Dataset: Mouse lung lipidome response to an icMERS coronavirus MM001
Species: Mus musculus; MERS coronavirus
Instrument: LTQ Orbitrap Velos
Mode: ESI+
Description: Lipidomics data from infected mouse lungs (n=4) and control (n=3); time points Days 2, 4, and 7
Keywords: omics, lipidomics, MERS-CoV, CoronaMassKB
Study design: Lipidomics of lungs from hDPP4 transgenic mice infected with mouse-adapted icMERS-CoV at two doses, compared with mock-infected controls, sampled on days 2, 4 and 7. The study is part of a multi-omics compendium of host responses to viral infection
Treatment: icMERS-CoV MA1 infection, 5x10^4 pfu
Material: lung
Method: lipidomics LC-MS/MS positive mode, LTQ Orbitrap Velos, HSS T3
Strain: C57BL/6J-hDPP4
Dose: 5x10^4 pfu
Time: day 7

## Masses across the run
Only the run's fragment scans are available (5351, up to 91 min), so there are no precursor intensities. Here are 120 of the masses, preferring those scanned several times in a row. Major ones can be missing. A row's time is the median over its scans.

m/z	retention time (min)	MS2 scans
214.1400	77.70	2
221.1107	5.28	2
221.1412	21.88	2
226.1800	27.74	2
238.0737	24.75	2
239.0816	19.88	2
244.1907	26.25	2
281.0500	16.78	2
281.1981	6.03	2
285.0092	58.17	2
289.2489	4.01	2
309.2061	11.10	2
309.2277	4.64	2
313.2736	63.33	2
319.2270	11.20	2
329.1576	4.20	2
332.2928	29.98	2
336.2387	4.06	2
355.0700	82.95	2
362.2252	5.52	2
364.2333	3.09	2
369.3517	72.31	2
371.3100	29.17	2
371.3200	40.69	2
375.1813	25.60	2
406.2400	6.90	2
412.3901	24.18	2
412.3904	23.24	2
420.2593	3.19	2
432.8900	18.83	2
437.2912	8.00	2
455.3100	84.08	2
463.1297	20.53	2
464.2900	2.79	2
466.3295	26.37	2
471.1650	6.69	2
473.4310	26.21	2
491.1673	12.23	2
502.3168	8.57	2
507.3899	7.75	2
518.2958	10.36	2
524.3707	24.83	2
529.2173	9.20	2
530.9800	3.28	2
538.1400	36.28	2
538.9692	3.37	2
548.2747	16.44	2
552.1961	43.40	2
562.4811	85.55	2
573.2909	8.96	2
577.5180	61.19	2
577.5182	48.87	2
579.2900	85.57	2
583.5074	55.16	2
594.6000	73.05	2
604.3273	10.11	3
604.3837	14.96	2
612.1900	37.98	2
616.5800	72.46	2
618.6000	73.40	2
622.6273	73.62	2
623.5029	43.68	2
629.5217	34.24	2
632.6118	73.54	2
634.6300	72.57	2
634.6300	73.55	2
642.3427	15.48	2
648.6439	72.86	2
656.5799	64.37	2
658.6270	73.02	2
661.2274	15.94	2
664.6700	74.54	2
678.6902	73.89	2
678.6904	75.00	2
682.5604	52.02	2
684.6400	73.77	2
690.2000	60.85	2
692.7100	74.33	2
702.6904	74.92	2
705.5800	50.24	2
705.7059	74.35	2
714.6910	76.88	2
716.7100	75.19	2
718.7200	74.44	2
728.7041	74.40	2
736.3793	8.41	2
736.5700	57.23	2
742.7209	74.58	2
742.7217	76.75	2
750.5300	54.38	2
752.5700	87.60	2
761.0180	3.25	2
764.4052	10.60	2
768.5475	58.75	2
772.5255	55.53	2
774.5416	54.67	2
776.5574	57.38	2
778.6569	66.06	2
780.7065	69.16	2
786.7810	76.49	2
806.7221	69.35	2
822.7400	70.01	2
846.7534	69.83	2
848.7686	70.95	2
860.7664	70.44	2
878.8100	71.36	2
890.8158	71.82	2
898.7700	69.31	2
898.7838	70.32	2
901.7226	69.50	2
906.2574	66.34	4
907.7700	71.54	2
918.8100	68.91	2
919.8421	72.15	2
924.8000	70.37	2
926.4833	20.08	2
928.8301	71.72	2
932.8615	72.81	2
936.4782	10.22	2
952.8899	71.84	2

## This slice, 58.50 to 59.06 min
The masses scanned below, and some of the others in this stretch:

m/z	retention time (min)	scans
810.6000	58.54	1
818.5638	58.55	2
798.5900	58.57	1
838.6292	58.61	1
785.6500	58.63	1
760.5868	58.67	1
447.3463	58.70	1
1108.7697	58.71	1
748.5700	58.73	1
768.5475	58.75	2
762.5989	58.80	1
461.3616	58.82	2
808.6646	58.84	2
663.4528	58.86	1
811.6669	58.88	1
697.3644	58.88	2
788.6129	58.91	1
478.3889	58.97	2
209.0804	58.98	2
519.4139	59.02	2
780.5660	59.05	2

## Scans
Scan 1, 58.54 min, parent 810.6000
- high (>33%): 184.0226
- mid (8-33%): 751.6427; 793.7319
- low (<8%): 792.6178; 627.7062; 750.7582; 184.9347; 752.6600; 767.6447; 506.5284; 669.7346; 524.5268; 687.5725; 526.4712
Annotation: Ion formula probably C46H85NO8P+.

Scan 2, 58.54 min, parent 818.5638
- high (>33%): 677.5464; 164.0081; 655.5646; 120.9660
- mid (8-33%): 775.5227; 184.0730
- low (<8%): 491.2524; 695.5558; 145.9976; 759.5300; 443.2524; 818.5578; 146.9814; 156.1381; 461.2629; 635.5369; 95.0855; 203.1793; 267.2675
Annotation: Composition C45H82NNaO8P+; not identified further. (p = 0.97). Class: Glycerophospholipids.
Peaks: 164.0081 = C2H8NNaO4P+ | 491.2524 = C25H41NaO6P+ | 677.5464 = C43H74NaO4+ (loss of C2H8NO4P) | 775.5227 = C43H77NaO8P+ (loss of C2H5N) | 818.5578 = C45H82NNaO8P+ precursor

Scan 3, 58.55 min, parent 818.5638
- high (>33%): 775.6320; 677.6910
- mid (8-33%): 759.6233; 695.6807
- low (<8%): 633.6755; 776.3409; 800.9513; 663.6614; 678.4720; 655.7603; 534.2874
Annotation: Composition C45H82NNaO8P+; not identified further. This scan alone may not settle the call. Some main peaks are unassigned, so the spectrum may be mixed.

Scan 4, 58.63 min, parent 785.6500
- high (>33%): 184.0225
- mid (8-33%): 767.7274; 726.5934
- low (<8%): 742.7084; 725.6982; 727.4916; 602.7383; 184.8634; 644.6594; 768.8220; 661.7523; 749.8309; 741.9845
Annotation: Ion formula probably C45H90N2O6P+.

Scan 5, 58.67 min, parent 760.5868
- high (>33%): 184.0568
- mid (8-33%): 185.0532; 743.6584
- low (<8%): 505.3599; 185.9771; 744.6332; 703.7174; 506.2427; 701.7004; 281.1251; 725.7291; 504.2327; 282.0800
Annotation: Ion formula probably C42H83NO8P+.

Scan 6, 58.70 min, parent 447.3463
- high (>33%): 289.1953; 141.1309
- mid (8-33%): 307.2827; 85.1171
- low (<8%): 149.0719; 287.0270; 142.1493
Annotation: Ion formula probably C28H47O4+. This scan alone may not settle the call. Some main peaks are unassigned, so the spectrum may be mixed.

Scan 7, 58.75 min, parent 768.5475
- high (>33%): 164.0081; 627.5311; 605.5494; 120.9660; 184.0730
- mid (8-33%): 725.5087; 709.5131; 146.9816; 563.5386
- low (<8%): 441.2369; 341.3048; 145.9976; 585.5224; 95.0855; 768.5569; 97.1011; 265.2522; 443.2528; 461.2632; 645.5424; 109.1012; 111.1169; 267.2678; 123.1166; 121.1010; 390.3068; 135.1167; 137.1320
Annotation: Composition C41H80NNaO8P+; not identified further. (p = 0.97). Class: Glycerophospholipids.
Peaks: 95.0855 = C7H11+ | 145.9976 = C2H6NNaO3P+ | 146.9816 = C2H5NaO4P+ | 164.0081 = C2H8NNaO4P+ | 341.3048 = C21H41O3+ | 441.2369 = C21H39NaO6P+ | 627.5311 = C39H72NaO4+ (loss of C2H8NO4P) | 725.5087 = C39H75NaO8P+ (loss of C2H5N) | 768.5569 = C41H80NNaO8P+ precursor

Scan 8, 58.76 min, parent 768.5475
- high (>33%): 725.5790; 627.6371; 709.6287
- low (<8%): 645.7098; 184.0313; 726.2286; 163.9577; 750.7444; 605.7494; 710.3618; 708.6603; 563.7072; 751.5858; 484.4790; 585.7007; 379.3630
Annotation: Composition C41H80NNaO8P+; not identified further. This scan alone may not settle the call. Some main peaks are unassigned, so the spectrum may be mixed.

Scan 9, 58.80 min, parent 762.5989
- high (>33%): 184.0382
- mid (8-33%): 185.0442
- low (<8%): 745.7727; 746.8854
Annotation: Probably PC 34:0, C42H84NO8P, as [M+H]+. (p = 0.81).
Peaks: 184.0382 = C11H6NO2+

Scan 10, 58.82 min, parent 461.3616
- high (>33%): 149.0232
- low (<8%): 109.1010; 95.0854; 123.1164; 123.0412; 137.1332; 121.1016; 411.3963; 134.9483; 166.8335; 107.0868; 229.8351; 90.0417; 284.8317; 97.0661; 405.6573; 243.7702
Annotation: Composition C29H49O4+; not identified further. (p = 0.98).
Peaks: 95.0854 = C7H11+ | 109.1010 = C8H13+ | 123.1164 = C9H15+ | 149.0232 = C8H5O3+

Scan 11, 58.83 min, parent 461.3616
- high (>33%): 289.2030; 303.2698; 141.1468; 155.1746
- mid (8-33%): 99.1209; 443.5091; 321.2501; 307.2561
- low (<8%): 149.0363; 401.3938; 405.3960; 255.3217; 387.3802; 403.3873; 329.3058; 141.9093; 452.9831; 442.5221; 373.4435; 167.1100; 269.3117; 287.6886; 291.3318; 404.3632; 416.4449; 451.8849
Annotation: Composition C29H49O4+; not identified further. This scan alone may not settle the call. Some main peaks are unassigned, so the spectrum may be mixed.

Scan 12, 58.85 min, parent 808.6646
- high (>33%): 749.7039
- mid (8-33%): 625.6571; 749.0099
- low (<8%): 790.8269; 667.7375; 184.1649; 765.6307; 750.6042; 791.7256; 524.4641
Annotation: Composition C48H90NO8+; not identified further. This scan alone may not settle the call. Some main peaks are unassigned, so the spectrum may be mixed.

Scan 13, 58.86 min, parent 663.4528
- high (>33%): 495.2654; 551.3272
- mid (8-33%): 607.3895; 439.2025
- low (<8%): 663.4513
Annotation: [M+H]+ of C42H63O4P, probably Tris(2,4-di-tert-butylphenyl)phosphate, CC(C)(C)c1ccc(OP(=O)(Oc2ccc(C(C)(C)C)cc2C(C)(C)C)Oc2ccc(C(C)(C)C)cc2C(C)(C)C)c(C(C)(C)C)c1. (p = 0.80).
Peaks: 439.2025 = C26H32O4P+ | 495.2654 = C30H40O4P+ (loss of C12H24) | 551.3272 = C34H48O4P+ (loss of C8H16) | 607.3895 = C38H56O4P+ (loss of C4H8) | 663.4513 = C42H64O4P+ precursor
Structure candidates for C42H63O4P [M+H]+, most likely first: Tris(2,4-di-tert-butylphenyl)phosphate, CC(C)(C)c1ccc(OP(=O)(Oc2ccc(C(C)(C)C)cc2C(C)(C)C)Oc2ccc(C(C)(C)C)cc2C(C)(C)C)c(C(C)(C)C)c1: 0.80 | tris(3,5-ditert-butylphenyl) phosphate, CC(C)(C)c1cc(OP(=O)(Oc2cc(C(C)(C)C)cc(C(C)(C)C)c2)Oc2cc(C(C)(C)C)cc(C(C)(C)C)c2)cc(C(C)(C)C)c1: 0.04 | other: 0.16

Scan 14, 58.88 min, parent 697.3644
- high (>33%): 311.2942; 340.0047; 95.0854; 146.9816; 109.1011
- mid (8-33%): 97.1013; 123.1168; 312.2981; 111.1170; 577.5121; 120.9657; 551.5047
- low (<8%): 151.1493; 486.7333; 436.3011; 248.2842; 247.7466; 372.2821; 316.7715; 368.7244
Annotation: By mass alone: 123.1168 C9H15+, 111.1170 C8H15+, 109.1011 C8H13+, 97.1013 C7H13+, 95.0854 C7H11+. No confident formula. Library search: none.

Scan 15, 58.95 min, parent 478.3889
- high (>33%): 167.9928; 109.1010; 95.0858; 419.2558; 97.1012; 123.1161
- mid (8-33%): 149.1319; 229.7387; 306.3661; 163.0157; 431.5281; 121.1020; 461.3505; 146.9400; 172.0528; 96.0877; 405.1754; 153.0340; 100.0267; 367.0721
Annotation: Ion formula probably C29H52NO4+.

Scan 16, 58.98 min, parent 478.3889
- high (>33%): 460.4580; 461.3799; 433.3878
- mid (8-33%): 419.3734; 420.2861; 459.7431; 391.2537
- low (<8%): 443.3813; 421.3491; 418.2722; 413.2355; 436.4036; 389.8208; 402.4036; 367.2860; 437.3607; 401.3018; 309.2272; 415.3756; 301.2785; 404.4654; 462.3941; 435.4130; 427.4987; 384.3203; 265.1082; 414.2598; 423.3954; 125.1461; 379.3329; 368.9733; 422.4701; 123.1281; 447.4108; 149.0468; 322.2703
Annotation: Ion formula probably C29H52NO4+. This scan alone may not settle the call.

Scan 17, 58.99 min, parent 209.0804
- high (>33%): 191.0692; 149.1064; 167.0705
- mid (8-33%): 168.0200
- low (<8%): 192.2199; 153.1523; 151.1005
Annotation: C11H13O4+; most likely C11H12O4 as [M+H]+. No structure assigned. (p = 0.81).
Peaks: 167.0705 = C9H11O3+ (loss of C2H2O) | 191.0692 = C11H11O3+ (loss of H2O)
Structure candidates for C11H12O4 [M+H]+, most likely first: 3,4-Dimethoxycinnamic acid, COc1ccc(C=CC(=O)O)cc1OC: 0.07 | 2,5-Dimethoxycinnamic acid, COc1ccc(OC)c(C=CC(=O)O)c1: 0.04 | other: 0.89

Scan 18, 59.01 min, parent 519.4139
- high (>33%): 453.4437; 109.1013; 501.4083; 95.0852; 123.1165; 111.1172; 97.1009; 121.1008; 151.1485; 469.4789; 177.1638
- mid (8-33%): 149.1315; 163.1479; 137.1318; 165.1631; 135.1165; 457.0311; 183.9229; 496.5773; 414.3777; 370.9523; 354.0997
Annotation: Ion formula probably C31H55N2O4+. This ion alone may not settle the call. (p = 0.66).
Peaks: 95.0852 = C7H11+ | 97.1009 = C7H13+ | 109.1013 = C8H13+ | 111.1172 = C8H15+ | 121.1008 = C9H13+ | 123.1165 = C9H15+ | 135.1165 = C10H15+ | 137.1318 = C10H17+ | 149.1315 = C11H17+ | 151.1485 = C11H19+ | 163.1479 = C12H19+ | 165.1631 = C12H21+ | 177.1638 = C13H21+ | 501.4083 = C31H53N2O3+ (loss of H2O)

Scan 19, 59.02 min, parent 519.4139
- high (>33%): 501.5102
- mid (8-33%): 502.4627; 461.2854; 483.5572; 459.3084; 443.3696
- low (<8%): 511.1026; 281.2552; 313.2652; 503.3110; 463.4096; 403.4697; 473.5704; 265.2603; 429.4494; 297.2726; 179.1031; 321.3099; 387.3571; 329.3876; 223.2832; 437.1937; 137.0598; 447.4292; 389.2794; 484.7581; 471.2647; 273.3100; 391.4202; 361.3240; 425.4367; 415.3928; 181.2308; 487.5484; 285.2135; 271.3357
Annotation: Ion formula probably C31H55N2O4+. This ion alone may not settle the call.

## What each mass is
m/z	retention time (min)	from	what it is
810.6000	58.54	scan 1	tentatively C46H85NO8P+
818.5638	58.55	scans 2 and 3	C45H82NNaO8P+
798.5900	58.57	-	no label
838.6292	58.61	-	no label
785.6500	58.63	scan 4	tentatively C45H90N2O6P+
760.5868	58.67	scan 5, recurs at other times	tentatively C42H83NO8P+ (perhaps background, or a peak's tail)
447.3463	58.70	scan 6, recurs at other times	tentatively C28H47O4+ (the spectrum may be mixed) (perhaps background, or a peak's tail)
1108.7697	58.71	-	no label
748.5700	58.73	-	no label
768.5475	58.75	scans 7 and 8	C41H80NNaO8P+
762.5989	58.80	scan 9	likely PC 34:0, C42H84NO8P [M+H]+
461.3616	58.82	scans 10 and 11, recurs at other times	C29H49O4+ (perhaps background, or a peak's tail)
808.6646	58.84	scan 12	probably C48H90NO8+ (the spectrum may be mixed)
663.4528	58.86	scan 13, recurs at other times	likely Tris(2,4-di-tert-butylphenyl)phosphate, C42H63O4P [M+H]+, usually a lab contaminant (perhaps background, or a peak's tail)
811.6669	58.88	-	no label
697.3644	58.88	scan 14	no label
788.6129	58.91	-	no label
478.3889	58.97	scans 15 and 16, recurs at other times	tentatively C29H52NO4+ (perhaps background, or a peak's tail)
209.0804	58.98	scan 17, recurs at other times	probably C11H12O4 [M+H]+ (perhaps background, or a peak's tail)
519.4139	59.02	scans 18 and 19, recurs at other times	tentatively C31H55N2O4+ (perhaps background, or a peak's tail)
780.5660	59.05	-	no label